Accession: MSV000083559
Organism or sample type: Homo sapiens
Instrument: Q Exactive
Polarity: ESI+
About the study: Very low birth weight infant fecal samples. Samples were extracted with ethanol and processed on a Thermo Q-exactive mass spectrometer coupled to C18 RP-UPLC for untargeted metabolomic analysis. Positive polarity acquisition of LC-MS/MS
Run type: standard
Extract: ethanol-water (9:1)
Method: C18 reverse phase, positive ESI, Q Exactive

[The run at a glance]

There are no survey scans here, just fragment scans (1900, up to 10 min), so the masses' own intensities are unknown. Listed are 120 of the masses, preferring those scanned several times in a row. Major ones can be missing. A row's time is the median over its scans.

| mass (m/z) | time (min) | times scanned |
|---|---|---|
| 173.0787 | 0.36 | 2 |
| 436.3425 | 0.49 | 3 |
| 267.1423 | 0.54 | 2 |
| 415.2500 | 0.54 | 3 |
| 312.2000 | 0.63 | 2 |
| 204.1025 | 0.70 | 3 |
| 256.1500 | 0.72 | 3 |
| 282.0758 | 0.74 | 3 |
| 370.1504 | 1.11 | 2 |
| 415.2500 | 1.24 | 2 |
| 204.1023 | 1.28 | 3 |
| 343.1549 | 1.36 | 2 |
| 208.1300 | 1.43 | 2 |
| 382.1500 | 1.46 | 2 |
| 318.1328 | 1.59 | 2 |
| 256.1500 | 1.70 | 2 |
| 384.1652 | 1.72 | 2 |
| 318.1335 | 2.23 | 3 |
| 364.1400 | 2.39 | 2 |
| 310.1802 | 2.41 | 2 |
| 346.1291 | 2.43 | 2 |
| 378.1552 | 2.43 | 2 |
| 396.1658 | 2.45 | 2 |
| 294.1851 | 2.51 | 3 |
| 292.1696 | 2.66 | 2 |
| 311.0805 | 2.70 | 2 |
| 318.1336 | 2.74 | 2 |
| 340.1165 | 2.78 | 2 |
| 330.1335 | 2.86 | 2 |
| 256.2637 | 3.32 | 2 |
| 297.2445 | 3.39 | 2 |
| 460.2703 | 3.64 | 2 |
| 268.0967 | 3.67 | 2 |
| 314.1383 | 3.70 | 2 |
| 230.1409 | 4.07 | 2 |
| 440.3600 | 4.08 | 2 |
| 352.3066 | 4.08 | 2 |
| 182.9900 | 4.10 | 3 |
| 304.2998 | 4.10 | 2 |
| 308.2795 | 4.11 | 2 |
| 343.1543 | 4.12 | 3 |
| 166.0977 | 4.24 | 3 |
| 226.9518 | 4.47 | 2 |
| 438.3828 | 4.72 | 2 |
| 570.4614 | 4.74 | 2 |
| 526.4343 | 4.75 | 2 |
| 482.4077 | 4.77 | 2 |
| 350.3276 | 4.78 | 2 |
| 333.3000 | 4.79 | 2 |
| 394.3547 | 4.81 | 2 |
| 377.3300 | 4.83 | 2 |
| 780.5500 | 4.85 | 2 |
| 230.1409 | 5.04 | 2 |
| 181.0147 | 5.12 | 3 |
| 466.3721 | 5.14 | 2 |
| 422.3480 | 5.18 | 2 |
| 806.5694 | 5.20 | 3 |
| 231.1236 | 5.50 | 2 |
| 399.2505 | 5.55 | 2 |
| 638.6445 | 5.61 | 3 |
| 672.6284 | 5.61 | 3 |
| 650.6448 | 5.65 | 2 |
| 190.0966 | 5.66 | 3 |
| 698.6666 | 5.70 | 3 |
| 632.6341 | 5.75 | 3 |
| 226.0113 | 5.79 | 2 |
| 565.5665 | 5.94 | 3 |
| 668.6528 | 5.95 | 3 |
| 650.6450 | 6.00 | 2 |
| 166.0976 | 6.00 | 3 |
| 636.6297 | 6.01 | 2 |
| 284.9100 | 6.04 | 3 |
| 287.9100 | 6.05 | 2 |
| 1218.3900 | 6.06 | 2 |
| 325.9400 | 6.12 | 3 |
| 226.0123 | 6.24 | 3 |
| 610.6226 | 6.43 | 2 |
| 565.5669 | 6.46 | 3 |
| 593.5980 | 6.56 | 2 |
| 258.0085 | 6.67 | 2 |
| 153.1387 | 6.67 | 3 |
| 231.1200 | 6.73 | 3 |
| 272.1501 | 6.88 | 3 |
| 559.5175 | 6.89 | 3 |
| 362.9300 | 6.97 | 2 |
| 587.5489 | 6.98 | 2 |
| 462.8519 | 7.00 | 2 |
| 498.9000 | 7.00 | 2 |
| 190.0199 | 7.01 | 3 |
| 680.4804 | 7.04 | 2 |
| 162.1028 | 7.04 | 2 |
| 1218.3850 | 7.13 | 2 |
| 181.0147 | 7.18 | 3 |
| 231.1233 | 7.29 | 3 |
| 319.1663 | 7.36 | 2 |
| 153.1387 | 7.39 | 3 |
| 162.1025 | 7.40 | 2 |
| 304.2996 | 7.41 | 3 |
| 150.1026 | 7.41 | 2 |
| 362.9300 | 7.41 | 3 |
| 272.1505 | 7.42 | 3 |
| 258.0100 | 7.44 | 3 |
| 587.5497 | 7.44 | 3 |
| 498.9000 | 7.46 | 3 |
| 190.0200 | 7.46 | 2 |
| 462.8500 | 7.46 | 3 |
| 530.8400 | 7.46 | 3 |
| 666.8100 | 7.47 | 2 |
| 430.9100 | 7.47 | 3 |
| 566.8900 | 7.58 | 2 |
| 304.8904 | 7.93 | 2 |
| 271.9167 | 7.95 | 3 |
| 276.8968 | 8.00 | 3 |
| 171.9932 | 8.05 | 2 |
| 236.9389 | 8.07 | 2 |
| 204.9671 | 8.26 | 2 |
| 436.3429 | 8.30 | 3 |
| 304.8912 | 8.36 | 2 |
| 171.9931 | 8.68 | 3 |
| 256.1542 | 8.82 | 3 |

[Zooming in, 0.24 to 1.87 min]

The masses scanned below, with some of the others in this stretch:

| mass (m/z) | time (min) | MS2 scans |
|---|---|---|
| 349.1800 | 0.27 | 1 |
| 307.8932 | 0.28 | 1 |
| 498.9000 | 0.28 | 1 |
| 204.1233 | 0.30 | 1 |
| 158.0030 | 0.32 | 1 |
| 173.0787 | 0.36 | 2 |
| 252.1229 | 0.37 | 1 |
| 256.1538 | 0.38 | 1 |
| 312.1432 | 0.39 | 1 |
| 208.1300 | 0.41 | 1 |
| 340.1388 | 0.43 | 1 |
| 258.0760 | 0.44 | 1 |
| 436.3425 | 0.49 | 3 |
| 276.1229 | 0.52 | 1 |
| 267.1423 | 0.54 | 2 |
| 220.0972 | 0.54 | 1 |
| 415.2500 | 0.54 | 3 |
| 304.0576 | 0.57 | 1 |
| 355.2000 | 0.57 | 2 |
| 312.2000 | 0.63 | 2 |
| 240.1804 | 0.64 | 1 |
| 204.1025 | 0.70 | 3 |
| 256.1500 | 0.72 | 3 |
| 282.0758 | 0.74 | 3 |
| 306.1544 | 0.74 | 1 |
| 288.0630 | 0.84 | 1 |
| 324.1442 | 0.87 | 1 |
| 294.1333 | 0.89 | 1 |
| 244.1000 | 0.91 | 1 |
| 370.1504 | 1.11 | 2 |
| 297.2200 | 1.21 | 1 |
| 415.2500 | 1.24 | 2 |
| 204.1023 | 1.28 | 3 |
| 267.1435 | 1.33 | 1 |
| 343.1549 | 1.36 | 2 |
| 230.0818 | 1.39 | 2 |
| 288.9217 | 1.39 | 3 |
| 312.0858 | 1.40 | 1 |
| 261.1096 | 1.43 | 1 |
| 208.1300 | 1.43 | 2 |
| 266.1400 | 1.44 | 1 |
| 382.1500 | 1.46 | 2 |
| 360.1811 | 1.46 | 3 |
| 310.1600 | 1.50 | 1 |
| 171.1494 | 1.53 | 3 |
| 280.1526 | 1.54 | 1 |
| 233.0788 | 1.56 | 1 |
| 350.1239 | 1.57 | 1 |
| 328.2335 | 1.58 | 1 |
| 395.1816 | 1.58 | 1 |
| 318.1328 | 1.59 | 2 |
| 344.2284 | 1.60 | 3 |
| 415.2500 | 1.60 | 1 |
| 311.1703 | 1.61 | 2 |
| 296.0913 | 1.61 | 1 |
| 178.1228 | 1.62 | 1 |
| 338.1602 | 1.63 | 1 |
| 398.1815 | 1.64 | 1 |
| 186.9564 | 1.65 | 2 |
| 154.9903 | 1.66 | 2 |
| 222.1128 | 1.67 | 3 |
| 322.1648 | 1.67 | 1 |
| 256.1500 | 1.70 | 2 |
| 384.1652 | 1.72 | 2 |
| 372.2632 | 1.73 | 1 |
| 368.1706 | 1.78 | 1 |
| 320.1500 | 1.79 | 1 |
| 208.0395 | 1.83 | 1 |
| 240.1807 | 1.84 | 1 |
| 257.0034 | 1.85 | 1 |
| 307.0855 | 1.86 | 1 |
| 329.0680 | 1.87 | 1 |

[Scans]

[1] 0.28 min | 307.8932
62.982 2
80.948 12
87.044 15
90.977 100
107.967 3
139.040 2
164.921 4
Likely inorganic or metal-containing ion. Estimated probability 0.80.

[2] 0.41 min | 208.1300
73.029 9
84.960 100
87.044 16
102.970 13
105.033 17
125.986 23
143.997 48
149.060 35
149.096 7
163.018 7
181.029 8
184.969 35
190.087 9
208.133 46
Small ions: 87.044 C4H7O2+, 73.029 C3H5O2+. No formula scored well. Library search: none.

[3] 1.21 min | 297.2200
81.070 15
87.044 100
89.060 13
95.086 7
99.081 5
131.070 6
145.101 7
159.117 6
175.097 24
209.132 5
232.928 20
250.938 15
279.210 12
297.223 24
Neutral losses: H2O to 279.210. Small ions: 159.117 C12H15+, 145.101 C11H13+, 95.086 C7H11+, 89.060 C4H9O2+, 87.044 C4H7O2+, 81.070 C6H9+. No formula scored well. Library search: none.

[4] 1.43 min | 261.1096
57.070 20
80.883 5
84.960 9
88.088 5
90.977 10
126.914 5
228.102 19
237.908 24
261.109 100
Best ion formula, uncertain: C13H18NaO4+. A better scan would help confirm this.

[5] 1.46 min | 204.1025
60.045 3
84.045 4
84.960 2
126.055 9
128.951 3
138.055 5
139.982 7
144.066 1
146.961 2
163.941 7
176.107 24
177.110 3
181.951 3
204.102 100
Composition C12H14NO2+; not identified further. A better scan would help confirm this. Estimated probability 0.97.
Peak formulas, by exact mass: 204.102: C12H14NO2+ (precursor); 176.107: C11H14NO+ (loss of CO); 138.055: C7H8NO2+ (loss of C5H6); 126.055: C6H8NO2+ (loss of C6H6); 84.045: C4H6NO+; 60.045: C2H6NO+

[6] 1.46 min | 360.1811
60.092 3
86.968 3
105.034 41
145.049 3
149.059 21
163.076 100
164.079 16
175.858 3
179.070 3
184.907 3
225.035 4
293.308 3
[M+NH4]+ of C20H22O5; best candidate, uncertain: Di(propylene glycol) dibenzoate, CC(COCC(C)OC(=O)c1ccccc1)OC(=O)c1ccccc1. Estimated probability 0.61. Class: Benzene and substituted derivatives.
Peak formulas, by exact mass: 163.076: C10H11O2+; 149.059: C9H9O2+; 105.034: C7H5O+
Candidates for C20H22O5 [M+NH4]+, with the chance of each: Di(propylene glycol) dibenzoate, CC(COCC(C)OC(=O)c1ccccc1)OC(=O)c1ccccc1, p=0.61; 2-(2-benzoyloxypropoxy)propyl benzoate, CC(COC(=O)c1ccccc1)OCC(C)OC(=O)c1ccccc1, p=0.14; 2-(1-benzoyloxypropan-2-yloxy)propyl benzoate, CC(COC(=O)c1ccccc1)OC(C)COC(=O)c1ccccc1, p=0.06; 3-(3-benzoyloxypropoxy)propyl benzoate, O=C(OCCCOCCCOC(=O)c1ccccc1)c1ccccc1, p=0.04; none of these, p=0.15

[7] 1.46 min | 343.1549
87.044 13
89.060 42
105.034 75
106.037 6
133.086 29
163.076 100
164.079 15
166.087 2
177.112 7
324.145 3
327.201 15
[M+H]+ of C20H22O5; best candidate, uncertain: Di(propylene glycol) dibenzoate, CC(COCC(C)OC(=O)c1ccccc1)OC(=O)c1ccccc1. Estimated probability 0.58. Class: Benzene and substituted derivatives.
Peak formulas, by exact mass: 163.076: C10H11O2+; 105.034: C7H5O+; 87.044: C4H7O2+
Candidates for C20H22O5 [M+H]+, with the chance of each: Di(propylene glycol) dibenzoate, CC(COCC(C)OC(=O)c1ccccc1)OC(=O)c1ccccc1, p=0.58; 2-(2-benzoyloxypropoxy)propyl benzoate, CC(COC(=O)c1ccccc1)OCC(C)OC(=O)c1ccccc1, p=0.11; 3-(3-benzoyloxypropoxy)propyl benzoate, O=C(OCCCOCCCOC(=O)c1ccccc1)c1ccccc1, p=0.10; 2-(1-benzoyloxypropan-2-yloxy)propyl benzoate, CC(COC(=O)c1ccccc1)OC(C)COC(=O)c1ccccc1, p=0.09; none of these, p=0.12

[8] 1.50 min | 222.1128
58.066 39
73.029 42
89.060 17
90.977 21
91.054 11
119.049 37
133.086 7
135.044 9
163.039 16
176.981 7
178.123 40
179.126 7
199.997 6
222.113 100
Best ion formula, uncertain: C12H16NO3+. Estimated probability 0.61.
Peak formulas, by exact mass: 222.113: C12H16NO3+ (precursor); 178.123: C11H16NO+ (loss of CO2); 163.039: C9H7O3+ (loss of C3H9N); 135.044: C8H7O2+ (loss of C4H9NO); 119.049: C8H7O+; 91.054: C7H7+; 73.029: C3H5O2+; 58.066: C3H8N+

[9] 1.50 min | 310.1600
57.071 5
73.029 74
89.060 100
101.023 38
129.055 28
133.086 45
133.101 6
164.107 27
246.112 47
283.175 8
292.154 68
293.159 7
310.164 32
Small ions: 133.101 C10H13+, 101.023 C4H5O3+, 89.060 C4H9O2+, 73.029 C3H5O2+, 57.071 C4H9+. Possible markers: 89.060 (polyethylene glycol unit). No formula scored well. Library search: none.

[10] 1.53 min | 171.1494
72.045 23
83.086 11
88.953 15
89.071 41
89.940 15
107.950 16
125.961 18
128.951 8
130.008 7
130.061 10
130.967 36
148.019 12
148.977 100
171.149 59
Best ion formula, uncertain: C9H19N2O+. Some main peaks are unassigned, so the spectrum may be mixed.

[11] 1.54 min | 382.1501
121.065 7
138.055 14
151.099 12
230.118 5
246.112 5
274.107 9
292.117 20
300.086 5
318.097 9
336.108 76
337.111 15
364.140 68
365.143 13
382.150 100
Ion C18H24NO8+, likely [M+H]+ of C18H23NO8; structure open. Estimated probability 0.85.
Peak formulas, by exact mass: 382.150: C18H24NO8+ (precursor); 364.140: C18H22NO7+ (loss of H2O); 336.108: C16H18NO7+ (loss of C2H6O); 318.097: C16H16NO6+; 300.086: C16H14NO5+; 292.117: C15H18NO5+ (loss of C3H6O3); 274.107: C15H16NO4+; 246.112: C14H16NO3+; 230.118: C14H16NO2+; 151.099: C9H13NO+•; 138.055: C7H8NO2+; 121.065: C8H9O+

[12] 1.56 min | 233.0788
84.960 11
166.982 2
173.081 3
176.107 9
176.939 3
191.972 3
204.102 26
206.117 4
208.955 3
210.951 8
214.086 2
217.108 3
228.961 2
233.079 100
Likely inorganic or metal-containing ion. A better scan would help confirm this. Estimated probability 0.78.

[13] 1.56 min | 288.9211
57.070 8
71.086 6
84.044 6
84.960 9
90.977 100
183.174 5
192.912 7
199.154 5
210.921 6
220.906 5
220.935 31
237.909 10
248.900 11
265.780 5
Likely inorganic or metal-containing ion. Estimated probability 0.80.

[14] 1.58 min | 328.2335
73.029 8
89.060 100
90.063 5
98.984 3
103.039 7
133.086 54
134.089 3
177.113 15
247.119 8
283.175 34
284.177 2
[M+NH4]+ of C14H30O7; best candidate, uncertain: CCOCCOCCOCCOCCOCCOCCO. Estimated probability 0.61. Class: Organooxygen compounds.
Peak formulas, by exact mass: 283.175: C12H27O7+ (loss of C2H7N); 177.113: C8H17O4+; 133.086: C6H13O3+; 103.039: C4H7O3+; 89.060: C4H9O2+; 73.029: C3H5O2+
Candidates for C14H30O7 [M+NH4]+, with the chance of each: CCOCCOCCOCCOCCOCCOCCO, p=0.61; none of these, p=0.39

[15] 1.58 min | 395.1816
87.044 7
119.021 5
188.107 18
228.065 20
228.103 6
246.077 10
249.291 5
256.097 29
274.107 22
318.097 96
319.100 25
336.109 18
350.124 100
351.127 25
Neutral losses: C2H7N to 350.124, C3H9N to 336.109. Small ions: 87.044 C4H7O2+. No formula scored well. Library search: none.

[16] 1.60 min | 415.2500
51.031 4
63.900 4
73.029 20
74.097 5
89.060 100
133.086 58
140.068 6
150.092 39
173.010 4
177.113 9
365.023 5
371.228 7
Small ions: 89.060 C4H9O2+, 74.097 C4H12N+, 73.029 C3H5O2+. Possible markers: 89.060 (polyethylene glycol unit). No formula scored well. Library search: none.

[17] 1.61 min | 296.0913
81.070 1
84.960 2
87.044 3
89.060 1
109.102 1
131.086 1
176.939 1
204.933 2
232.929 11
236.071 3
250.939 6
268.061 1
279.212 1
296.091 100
Neutral losses: C2H4 to 268.061, C2H4O2 to 236.071. Small ions: 131.086 C10H11+, 109.102 C8H13+, 89.060 C4H9O2+, 87.044 C4H7O2+, 81.070 C6H9+. No formula scored well. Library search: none.

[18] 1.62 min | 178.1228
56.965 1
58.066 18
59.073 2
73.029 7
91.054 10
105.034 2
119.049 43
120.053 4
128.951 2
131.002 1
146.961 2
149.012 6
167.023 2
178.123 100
Ion C11H16NO+, likely [M]+ of C11H16NO; structure open. Estimated probability 0.83.
Peak formulas, by exact mass: 178.123: C11H16NO+ (precursor); 119.049: C8H7O+ (loss of C3H9N); 91.054: C7H7+ (loss of C4H9NO); 58.066: C3H8N+
Candidates for C11H16NO [M]+, with the chance of each: trimethyl(phenacyl)azanium, C[N+](C)(C)CC(=O)c1ccccc1, p=0.52; none of these, p=0.48

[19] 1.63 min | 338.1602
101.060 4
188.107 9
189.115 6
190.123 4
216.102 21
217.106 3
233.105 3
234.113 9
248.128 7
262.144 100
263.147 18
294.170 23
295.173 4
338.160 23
Best ion formula, uncertain: C17H24NO6+. Estimated probability 0.85.
Peak formulas, by exact mass: 338.160: C17H24NO6+ (precursor); 294.170: C16H24NO4+ (loss of CO2); 262.144: C15H20NO3+ (loss of C2H4O3); 248.128: C14H18NO3+ (loss of C3H6O3); 234.113: C13H16NO3+; 216.102: C13H14NO2+; 188.107: C12H14NO+

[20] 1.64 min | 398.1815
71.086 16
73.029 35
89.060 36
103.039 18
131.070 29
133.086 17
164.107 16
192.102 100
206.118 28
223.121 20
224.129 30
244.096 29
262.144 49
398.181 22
Best ion formula, uncertain: C19H28NO8+. Estimated probability 0.75.
Peak formulas, by exact mass: 398.181: C19H28NO8+ (precursor); 262.144: C15H20NO3+; 244.096: C11H16O6+•; 224.129: C12H18NO3+; 223.121: C12H17NO3+•; 206.118: C12H16NO2+; 192.102: C11H14NO2+; 164.107: C10H14NO+; 133.086: C6H13O3+; 131.070: C6H11O3+; 103.039: C4H7O3+; 89.060: C4H9O2+; 73.029: C3H5O2+; 71.086: C5H11+

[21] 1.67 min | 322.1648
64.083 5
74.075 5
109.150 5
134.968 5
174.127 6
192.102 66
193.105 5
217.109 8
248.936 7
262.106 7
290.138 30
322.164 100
Best ion formula, uncertain: C17H24NO5+. Estimated probability 0.68.
Peak formulas, by exact mass: 322.164: C17H24NO5+ (precursor); 290.138: C16H20NO4+ (loss of CH4O); 217.109: C10H17O5+; 192.102: C11H14NO2+; 174.127: C12H16N+

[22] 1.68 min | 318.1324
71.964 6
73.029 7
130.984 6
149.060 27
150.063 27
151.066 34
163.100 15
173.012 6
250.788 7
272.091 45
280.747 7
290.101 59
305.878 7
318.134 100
Ion C17H20NO5+, likely [M+H]+ of C17H19NO5; structure open. A better scan would help confirm this. Estimated probability 0.79.
Peak formulas, by exact mass: 318.134: C17H20NO5+ (precursor); 290.101: C15H16NO5+ (loss of C2H4); 272.091: C15H14NO4+ (loss of C2H6O); 163.100: C10H13NO+•; 149.060: C9H9O2+; 130.984: C3HNO5+•; 73.029: C3H5O2+

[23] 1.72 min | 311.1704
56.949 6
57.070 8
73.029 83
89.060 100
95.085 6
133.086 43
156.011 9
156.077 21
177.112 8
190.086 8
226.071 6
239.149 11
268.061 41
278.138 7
Tentatively O=COCCOCCOCCOCCOCCOCCO or a related isomer (C13H26O8, [M+H]+). Estimated probability 0.52. Class: Carboxylic acids and derivatives.
Peak formulas, by exact mass: 239.149: C10H23O6+ (loss of C3H4O2); 177.112: C8H17O4+; 133.086: C6H13O3+; 95.085: C7H11+; 89.060: C4H9O2+; 73.029: C3H5O2+; 57.070: C4H9+
Candidates for C13H26O8 [M+H]+, with the chance of each: O=COCCOCCOCCOCCOCCOCCO, p=0.40; O=C(O)CCOCCOCCOCCOCCOCCO, p=0.03; none of these, p=0.57

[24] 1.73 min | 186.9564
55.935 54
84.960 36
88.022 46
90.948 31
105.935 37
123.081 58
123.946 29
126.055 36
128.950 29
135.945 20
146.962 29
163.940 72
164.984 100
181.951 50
Likely inorganic or metal-containing ion. Estimated probability 0.80.

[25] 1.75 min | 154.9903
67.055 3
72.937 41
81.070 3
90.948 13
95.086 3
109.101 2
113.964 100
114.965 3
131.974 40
Likely inorganic or metal-containing ion. Estimated probability 0.80.

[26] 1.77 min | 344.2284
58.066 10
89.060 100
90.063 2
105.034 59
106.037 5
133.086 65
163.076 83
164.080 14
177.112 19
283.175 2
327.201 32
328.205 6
Likely heptaethylene glycol, OCCOCCOCCOCCOCCOCCOCCO (C14H30O8, [M+NH4]+). Estimated probability 0.89. Class: Organooxygen compounds.
Peak formulas, by exact mass: 327.201: C14H31O8+ (loss of NH3); 177.112: C8H17O4+ (*CCOCCOCCOCCO); 163.076: C10H11O2+; 133.086: C6H13O3+ (*CCOCCOCCO); 105.034: C7H5O+; 89.060: C4H9O2+ (*CCOCCO)
Candidates for C14H30O8 [M+NH4]+, with the chance of each: heptaethylene glycol, OCCOCCOCCOCCOCCOCCOCCO, p=0.89; none of these, p=0.11

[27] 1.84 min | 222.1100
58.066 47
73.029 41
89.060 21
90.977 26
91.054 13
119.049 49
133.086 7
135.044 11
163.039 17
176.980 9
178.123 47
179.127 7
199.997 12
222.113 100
Ion C12H16NO3+, likely [M+H]+ of C12H15NO3; structure open. Estimated probability 0.88.
Peak formulas, by exact mass: 222.113: C12H16NO3+ (precursor); 178.123: C11H16NO+ (loss of CO2); 163.039: C9H7O3+ (loss of C3H9N); 135.044: C8H7O2+ (loss of C4H9NO); 119.049: C8H7O+; 91.054: C7H7+; 73.029: C3H5O2+; 58.066: C3H8N+

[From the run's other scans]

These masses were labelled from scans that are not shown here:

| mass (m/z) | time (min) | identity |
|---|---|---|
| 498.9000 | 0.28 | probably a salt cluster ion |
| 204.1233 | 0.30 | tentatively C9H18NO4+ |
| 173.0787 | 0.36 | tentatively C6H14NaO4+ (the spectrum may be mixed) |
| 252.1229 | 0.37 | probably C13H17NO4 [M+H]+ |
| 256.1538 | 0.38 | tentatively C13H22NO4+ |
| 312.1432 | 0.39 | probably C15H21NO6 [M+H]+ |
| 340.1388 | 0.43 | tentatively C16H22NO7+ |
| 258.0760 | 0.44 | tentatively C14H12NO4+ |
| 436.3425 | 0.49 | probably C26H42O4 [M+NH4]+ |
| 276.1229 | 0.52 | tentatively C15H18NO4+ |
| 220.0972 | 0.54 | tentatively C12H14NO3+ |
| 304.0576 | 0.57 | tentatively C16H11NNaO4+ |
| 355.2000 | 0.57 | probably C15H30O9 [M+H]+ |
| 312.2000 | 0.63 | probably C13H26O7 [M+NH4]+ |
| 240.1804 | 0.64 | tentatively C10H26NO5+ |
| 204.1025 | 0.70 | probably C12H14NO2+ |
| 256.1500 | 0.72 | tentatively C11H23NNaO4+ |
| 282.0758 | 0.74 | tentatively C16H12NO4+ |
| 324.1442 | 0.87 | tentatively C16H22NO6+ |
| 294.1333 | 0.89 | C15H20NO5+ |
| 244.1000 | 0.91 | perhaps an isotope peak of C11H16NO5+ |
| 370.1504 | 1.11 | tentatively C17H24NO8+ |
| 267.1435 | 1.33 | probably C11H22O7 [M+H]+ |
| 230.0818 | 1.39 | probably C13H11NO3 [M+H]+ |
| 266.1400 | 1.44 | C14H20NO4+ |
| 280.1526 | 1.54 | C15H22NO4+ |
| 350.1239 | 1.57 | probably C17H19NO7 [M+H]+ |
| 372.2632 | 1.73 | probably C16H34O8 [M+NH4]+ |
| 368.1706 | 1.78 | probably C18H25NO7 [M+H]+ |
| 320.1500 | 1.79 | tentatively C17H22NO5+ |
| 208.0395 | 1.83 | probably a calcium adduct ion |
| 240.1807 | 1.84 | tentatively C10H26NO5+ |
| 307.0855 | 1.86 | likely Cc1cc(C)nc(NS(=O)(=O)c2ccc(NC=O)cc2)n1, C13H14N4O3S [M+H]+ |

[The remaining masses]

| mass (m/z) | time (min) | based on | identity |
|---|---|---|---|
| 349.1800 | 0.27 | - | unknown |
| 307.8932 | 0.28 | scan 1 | probably an inorganic or metal-containing ion |
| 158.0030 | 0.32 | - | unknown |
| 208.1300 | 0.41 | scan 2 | unknown |
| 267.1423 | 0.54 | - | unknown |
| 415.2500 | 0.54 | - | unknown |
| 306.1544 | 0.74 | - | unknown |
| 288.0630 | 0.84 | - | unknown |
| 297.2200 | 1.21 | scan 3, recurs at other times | unknown (perhaps background, or a peak's tail) |
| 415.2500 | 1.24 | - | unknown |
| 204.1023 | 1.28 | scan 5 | probably C12H14NO2+ |
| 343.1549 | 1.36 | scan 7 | tentatively Di(propylene glycol) dibenzoate, C20H22O5 [M+H]+, usually a lab contaminant |
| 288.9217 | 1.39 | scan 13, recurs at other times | probably an inorganic or metal-containing ion (perhaps background, or a peak's tail) |
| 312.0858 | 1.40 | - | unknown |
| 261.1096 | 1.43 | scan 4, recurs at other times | tentatively C13H18NaO4+ (perhaps background, or a peak's tail) |
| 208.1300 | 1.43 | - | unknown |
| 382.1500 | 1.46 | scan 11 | probably C18H23NO8 [M+H]+ |
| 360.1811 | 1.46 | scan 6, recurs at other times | tentatively Di(propylene glycol) dibenzoate, C20H22O5 [M+NH4]+, usually a lab contaminant (perhaps background, or a peak's tail) |
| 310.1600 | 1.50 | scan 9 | unknown |
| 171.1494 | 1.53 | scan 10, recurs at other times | tentatively C9H19N2O+ (the spectrum may be mixed) (perhaps background, or a peak's tail) |
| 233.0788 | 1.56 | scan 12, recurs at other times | probably an inorganic or metal-containing ion (perhaps background, or a peak's tail) |
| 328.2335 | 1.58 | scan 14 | tentatively CCOCCOCCOCCOCCOCCOCCO, C14H30O7 [M+NH4]+, usually a lab contaminant |
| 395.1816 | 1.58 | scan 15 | unknown |
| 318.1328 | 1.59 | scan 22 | probably C17H19NO5 [M+H]+ |
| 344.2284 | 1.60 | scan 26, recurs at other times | likely heptaethylene glycol, C14H30O8 [M+NH4]+, usually a lab contaminant (perhaps background, or a peak's tail) |
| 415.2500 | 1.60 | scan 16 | unknown |
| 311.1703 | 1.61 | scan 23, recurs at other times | tentatively O=COCCOCCOCCOCCOCCOCCO or an isomer, C13H26O8 [M+H]+, usually a lab contaminant (perhaps background, or a peak's tail) |
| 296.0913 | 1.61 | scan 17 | unknown |
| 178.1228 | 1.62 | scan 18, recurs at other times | probably C11H16NO [M]+ (perhaps background, or a peak's tail) |
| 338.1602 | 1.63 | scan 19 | tentatively C17H24NO6+ |
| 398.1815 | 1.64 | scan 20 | tentatively C19H28NO8+ |
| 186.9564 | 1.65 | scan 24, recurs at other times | probably an inorganic or metal-containing ion (perhaps background, or a peak's tail) |
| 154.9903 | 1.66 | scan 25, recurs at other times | probably an inorganic or metal-containing ion (perhaps background, or a peak's tail) |
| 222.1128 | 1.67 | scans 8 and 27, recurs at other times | probably C12H15NO3 [M+H]+ (perhaps background, or a peak's tail) |
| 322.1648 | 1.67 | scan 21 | tentatively C17H24NO5+ |
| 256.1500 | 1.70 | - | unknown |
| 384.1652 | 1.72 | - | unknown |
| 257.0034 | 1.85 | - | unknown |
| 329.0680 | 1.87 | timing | probably [M+Na]+ of the molecule that gives 307.0855 (likely Cc1cc(C)nc(NS(=O)(=O)c2ccc(NC=O)cc2)n1) |

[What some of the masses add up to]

- At 1.86 min, 2 masses probably come from one molecule, likely Cc1cc(C)nc(NS(=O)(=O)c2ccc(NC=O)cc2)n1 (C13H14N4O3S): 307.0855 [M+H]+ and 329.0680 [M+Na]+.